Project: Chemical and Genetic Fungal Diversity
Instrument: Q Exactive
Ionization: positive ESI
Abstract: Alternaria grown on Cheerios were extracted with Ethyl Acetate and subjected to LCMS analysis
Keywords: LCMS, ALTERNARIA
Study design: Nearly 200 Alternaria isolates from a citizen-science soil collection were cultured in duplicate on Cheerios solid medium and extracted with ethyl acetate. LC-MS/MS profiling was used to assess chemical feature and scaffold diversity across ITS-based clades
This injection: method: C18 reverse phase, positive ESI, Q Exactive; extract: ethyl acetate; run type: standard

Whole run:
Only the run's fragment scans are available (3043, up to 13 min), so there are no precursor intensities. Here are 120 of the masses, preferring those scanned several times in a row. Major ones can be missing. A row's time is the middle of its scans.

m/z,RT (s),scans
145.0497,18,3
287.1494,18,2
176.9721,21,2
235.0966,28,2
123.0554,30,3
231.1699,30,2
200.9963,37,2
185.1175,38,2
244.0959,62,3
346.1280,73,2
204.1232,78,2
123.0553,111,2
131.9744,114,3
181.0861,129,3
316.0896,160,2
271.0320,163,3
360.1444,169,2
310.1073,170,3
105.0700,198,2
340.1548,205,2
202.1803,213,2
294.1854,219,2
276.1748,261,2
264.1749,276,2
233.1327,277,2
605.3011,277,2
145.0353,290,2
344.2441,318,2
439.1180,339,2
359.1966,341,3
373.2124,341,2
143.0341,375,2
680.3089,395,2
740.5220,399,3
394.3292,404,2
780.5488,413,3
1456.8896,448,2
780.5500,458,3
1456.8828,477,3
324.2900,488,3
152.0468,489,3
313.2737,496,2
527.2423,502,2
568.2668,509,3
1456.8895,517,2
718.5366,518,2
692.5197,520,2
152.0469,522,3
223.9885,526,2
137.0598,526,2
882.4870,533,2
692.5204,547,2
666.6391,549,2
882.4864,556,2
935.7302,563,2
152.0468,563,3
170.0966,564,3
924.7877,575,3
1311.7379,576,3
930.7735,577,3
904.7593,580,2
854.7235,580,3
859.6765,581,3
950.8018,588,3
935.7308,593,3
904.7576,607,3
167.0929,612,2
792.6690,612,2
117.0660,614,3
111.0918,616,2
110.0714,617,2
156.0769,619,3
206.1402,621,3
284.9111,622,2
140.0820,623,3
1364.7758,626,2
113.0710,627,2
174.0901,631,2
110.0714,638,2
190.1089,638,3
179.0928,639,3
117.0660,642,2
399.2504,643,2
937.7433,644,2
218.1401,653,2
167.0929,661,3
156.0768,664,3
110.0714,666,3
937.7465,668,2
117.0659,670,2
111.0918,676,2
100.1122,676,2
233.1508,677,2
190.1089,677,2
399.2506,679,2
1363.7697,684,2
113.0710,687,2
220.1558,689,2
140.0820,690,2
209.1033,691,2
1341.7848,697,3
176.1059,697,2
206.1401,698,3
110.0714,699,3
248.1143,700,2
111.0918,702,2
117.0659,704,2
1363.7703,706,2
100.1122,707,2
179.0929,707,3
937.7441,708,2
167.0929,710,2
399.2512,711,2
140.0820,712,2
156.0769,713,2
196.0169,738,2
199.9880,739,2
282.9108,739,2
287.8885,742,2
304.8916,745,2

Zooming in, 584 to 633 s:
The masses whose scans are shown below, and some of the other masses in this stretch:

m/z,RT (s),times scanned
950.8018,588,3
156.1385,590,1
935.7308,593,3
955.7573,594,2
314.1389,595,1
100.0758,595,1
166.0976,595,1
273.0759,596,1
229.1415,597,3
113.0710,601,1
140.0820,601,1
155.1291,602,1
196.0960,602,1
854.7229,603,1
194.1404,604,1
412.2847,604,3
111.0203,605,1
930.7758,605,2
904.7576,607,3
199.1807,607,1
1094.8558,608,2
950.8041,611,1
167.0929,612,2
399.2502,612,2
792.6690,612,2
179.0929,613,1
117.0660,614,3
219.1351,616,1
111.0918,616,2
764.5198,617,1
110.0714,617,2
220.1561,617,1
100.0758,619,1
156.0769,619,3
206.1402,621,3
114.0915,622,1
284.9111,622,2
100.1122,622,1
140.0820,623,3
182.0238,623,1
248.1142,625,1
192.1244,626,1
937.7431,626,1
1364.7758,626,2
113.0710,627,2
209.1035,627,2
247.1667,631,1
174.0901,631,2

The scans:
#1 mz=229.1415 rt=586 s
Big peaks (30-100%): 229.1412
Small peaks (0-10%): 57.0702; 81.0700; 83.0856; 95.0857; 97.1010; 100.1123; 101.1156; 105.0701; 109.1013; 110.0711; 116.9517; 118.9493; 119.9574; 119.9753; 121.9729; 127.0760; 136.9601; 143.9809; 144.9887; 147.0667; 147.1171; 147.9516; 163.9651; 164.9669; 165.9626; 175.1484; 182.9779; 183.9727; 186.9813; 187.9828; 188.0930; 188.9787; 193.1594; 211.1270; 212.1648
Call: By mass alone: 110.0711 C5H8N3+, 100.1123 C6H14N+, 97.1010 C7H13+, 57.0702 C4H9+. No formula scored well. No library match.

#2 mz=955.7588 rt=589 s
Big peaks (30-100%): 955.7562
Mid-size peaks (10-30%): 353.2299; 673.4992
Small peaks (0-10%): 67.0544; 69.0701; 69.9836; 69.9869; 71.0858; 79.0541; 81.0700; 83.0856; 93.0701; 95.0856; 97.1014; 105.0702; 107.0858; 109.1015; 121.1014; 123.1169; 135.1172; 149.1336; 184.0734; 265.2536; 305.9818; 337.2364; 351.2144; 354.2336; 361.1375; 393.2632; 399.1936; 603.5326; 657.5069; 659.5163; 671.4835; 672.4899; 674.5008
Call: Best ion formula, uncertain: C57H104NaO9+.

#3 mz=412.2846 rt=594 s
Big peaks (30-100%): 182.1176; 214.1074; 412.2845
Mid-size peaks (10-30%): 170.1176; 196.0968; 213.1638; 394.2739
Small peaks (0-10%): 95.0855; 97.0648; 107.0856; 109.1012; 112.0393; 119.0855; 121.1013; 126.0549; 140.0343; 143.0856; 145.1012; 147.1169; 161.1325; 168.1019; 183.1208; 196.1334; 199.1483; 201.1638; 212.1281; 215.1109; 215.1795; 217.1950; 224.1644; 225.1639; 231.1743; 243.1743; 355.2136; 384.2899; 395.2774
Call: Neutral losses: H2O to 394.2739. Fragments: 394.2739 C26H36NO2+, 182.1176 C10H16NO2+. Ion formula C26H38NO3+; adduct and structure open. Likely class: Prenol lipids.

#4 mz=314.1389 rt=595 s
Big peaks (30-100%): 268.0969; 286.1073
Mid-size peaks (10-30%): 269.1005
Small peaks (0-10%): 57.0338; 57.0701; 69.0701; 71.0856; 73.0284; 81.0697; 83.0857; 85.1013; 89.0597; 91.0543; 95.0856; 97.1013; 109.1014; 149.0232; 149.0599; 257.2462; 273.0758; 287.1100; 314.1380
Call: Neutral losses: C2H4 to 286.1073, C2H6O to 268.0969. [M+H]+ of C18H19NO4; probably Coumarin 314, CCOC(=O)c1cc2cc3c4c(c2oc1=O)CCCN4CCC3 or a near isomer. Likely class: Coumarins and derivatives.
Chance of each structure for C18H19NO4 [M+H]+: 46% Coumarin 314, CCOC(=O)c1cc2cc3c4c(c2oc1=O)CCCN4CCC3 | 54% none of these

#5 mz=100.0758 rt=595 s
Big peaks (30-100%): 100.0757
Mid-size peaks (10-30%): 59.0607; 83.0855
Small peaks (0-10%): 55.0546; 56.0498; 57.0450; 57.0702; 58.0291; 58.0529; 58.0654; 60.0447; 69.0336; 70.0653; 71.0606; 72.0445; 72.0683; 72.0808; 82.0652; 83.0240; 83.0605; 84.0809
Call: Neutral losses: H2O to 82.0652, C2H2O to 58.0654, C3H6 to 58.0291, CH3NO to 55.0546. Ion formula C5H10NO+; adduct and structure open.

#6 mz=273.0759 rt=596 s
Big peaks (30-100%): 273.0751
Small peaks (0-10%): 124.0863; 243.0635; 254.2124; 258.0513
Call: Best ion formula, uncertain: C15H13O5+.

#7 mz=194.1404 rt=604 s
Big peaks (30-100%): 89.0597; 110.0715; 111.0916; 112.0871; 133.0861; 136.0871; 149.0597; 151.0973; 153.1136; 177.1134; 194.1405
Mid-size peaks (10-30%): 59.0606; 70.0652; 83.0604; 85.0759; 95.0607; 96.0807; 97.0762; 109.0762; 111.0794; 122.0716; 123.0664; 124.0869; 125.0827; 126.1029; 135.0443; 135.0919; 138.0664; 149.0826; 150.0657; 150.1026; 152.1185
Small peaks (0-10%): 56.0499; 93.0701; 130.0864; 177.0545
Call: Neutral losses: NH3 to 177.1134, C2H7N to 149.0826. Fragment formulas: 153.1136 C7H13N4+, 136.0871 C7H10N3+, 112.0871 C5H10N3+. Best ion formula, uncertain: C9H16N5+.

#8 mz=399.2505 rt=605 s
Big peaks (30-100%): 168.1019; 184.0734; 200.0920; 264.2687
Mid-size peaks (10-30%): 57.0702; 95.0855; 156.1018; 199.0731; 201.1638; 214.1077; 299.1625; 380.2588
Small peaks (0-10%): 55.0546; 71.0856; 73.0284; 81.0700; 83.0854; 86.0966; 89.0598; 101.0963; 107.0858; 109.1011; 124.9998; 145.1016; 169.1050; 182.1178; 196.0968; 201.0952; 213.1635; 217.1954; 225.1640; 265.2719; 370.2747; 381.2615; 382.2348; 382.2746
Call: By mass alone: 156.1018 C8H14NO2+, 101.0963 C6H13O+, 95.0855 C7H11+, 86.0966 C5H12N+, 57.0702 C4H9+. No formula scored well. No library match.

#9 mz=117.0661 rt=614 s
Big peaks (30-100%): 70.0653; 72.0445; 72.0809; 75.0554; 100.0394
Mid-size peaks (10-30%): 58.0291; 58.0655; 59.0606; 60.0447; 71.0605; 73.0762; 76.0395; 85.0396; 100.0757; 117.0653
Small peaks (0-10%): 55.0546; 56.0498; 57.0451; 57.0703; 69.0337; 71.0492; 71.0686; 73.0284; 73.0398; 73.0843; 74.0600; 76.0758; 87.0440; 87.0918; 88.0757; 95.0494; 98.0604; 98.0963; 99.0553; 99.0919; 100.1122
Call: Likely formula C4H8N2O2 ([M+H]+, ion C4H9N2O2+).
Chance of each structure for C4H8N2O2 [M+H]+: 11% CC(=O)NNC(C)=O | 4% N-Acetylglycinamide, CC(=O)NCC(N)=O | 85% none of these

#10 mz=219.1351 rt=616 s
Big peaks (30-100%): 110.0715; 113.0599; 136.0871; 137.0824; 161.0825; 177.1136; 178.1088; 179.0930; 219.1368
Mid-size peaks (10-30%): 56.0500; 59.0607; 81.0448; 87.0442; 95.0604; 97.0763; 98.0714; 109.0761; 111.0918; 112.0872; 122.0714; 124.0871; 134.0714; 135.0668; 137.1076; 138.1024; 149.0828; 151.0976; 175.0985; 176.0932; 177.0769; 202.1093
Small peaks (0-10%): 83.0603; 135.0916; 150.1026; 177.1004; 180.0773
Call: Neutral losses: NH3 to 202.1093. Fragments: 178.1088 C8H12N5+, 137.0824 C6H9N4+, 136.0871 C7H10N3+, 110.0715 C5H8N3+. Ion formula C10H15N6+; adduct and structure open.

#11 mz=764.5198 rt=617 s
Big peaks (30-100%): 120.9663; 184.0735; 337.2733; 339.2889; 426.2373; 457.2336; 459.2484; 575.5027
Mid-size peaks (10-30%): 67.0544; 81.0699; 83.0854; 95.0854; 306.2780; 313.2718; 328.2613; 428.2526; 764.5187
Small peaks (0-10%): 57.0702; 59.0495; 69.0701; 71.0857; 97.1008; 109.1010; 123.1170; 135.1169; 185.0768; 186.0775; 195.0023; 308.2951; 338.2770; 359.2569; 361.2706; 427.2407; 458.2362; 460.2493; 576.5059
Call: Best ion formula, uncertain: C41H76NNaO8P+.

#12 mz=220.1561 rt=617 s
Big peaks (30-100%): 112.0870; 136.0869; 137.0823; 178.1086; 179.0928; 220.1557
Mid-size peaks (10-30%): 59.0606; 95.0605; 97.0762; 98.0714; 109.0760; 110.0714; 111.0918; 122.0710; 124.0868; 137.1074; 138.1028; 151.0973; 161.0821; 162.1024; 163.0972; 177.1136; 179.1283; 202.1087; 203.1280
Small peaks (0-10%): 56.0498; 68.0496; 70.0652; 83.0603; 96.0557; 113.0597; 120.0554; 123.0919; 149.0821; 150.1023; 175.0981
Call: Neutral losses: C3H6 to 178.1086, C3H9N to 161.0821. Best ion formula, uncertain: C11H18N5+.

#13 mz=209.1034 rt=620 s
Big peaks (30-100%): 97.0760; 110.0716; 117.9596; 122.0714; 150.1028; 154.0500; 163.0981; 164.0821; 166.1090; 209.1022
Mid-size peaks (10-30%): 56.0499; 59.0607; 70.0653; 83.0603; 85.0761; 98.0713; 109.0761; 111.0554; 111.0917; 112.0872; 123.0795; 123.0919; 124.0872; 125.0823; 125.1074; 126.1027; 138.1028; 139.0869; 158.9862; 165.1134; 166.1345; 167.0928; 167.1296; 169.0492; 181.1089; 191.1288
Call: Neutral losses: CO to 181.1089, CO2 to 165.1134, CH3NO to 164.0821, CH2O2 to 163.0981. Best ion formula, uncertain: C9H13N4O2+.

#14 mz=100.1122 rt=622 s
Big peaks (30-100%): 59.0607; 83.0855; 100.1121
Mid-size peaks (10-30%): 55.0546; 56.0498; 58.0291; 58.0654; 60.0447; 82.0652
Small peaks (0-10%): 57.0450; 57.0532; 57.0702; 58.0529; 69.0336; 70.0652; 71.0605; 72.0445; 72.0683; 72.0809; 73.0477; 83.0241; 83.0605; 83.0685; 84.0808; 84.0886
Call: Neutral losses: NH3 to 83.0855, C3H6 to 58.0654, C2H7N to 55.0546. Peaks explained: 83.0855 C6H11+, 58.0654 C3H8N+, 56.0498 C3H6N+, 55.0546 C4H7+. Likely formula C6H13N ([M+H]+, ion C6H14N+).

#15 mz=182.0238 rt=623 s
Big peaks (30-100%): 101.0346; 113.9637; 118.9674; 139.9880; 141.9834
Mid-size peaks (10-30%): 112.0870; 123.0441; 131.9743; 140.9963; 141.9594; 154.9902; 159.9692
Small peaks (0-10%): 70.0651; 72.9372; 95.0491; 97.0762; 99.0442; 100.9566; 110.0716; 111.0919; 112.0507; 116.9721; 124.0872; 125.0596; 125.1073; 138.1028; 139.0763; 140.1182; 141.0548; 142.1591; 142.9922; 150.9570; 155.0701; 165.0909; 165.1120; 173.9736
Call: By mass alone: 101.0346 C3H5N2O2+. No formula scored well. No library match.

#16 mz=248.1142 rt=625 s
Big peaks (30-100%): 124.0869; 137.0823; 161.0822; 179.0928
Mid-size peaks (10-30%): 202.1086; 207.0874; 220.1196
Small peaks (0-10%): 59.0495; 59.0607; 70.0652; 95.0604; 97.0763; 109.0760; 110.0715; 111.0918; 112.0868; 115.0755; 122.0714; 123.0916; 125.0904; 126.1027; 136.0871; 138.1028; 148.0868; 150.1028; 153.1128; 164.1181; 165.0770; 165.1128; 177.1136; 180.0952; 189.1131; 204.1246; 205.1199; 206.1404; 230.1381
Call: Neutral losses: CO to 220.1196, CH2O2 to 202.1086. Best ion formula, uncertain: C11H14N5O2+.

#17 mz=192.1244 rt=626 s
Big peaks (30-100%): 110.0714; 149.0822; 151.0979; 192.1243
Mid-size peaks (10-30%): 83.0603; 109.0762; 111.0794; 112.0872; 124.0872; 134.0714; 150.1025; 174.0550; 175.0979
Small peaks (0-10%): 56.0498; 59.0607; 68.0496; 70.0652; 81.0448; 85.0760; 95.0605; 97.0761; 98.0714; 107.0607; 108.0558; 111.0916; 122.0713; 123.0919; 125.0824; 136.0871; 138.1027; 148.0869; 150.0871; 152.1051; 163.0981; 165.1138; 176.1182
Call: Ion formula C9H14N5+; adduct and structure open.

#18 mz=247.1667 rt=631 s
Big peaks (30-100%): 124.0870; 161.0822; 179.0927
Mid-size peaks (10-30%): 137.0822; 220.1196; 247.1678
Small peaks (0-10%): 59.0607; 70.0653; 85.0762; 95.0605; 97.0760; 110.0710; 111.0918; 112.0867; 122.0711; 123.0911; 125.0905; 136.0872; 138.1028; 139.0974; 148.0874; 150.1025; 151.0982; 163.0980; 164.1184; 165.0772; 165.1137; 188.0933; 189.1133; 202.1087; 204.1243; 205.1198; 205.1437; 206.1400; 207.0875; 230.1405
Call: Ion formula C12H19N6+; adduct and structure open. A better scan would help confirm this.

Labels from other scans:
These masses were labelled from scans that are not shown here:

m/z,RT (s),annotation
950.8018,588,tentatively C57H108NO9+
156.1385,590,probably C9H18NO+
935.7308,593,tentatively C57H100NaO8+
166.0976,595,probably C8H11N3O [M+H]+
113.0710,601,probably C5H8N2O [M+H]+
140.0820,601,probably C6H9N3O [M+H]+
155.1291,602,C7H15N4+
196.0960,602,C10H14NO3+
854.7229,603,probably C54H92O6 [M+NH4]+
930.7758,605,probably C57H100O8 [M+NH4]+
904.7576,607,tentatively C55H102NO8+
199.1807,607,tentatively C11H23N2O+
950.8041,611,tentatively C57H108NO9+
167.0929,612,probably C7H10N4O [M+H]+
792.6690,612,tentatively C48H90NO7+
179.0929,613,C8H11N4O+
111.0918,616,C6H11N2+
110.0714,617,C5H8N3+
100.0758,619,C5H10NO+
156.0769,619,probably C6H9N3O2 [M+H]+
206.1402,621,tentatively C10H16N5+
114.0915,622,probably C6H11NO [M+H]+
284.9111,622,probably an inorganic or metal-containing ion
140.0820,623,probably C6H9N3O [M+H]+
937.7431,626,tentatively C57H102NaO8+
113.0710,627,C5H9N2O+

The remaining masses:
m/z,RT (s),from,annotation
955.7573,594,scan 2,tentatively C57H104NaO9+
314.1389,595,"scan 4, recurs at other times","likely Coumarin 314 or an isomer, C18H19NO4 [M+H]+, usually a lab contaminant (perhaps background, or a peak's tail)"
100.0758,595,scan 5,C5H10NO+
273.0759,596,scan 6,tentatively C15H13O5+
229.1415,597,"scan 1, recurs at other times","unlabelled (perhaps background, or a peak's tail)"
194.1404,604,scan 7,tentatively C9H16N5+
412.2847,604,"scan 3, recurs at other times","C26H38NO3+ (perhaps background, or a peak's tail)"
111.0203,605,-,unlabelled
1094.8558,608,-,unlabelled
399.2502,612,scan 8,unlabelled
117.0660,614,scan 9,probably C4H8N2O2 [M+H]+
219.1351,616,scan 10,C10H15N6+
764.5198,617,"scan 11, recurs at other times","tentatively C41H76NNaO8P+ (perhaps background, or a peak's tail)"
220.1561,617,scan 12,tentatively C11H18N5+
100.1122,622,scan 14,probably C6H13N [M+H]+
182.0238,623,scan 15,unlabelled
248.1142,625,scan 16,tentatively C11H14N5O2+
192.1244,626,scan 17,C9H14N5+
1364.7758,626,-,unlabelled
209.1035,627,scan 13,tentatively C9H13N4O2+
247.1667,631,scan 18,probably C12H19N6+
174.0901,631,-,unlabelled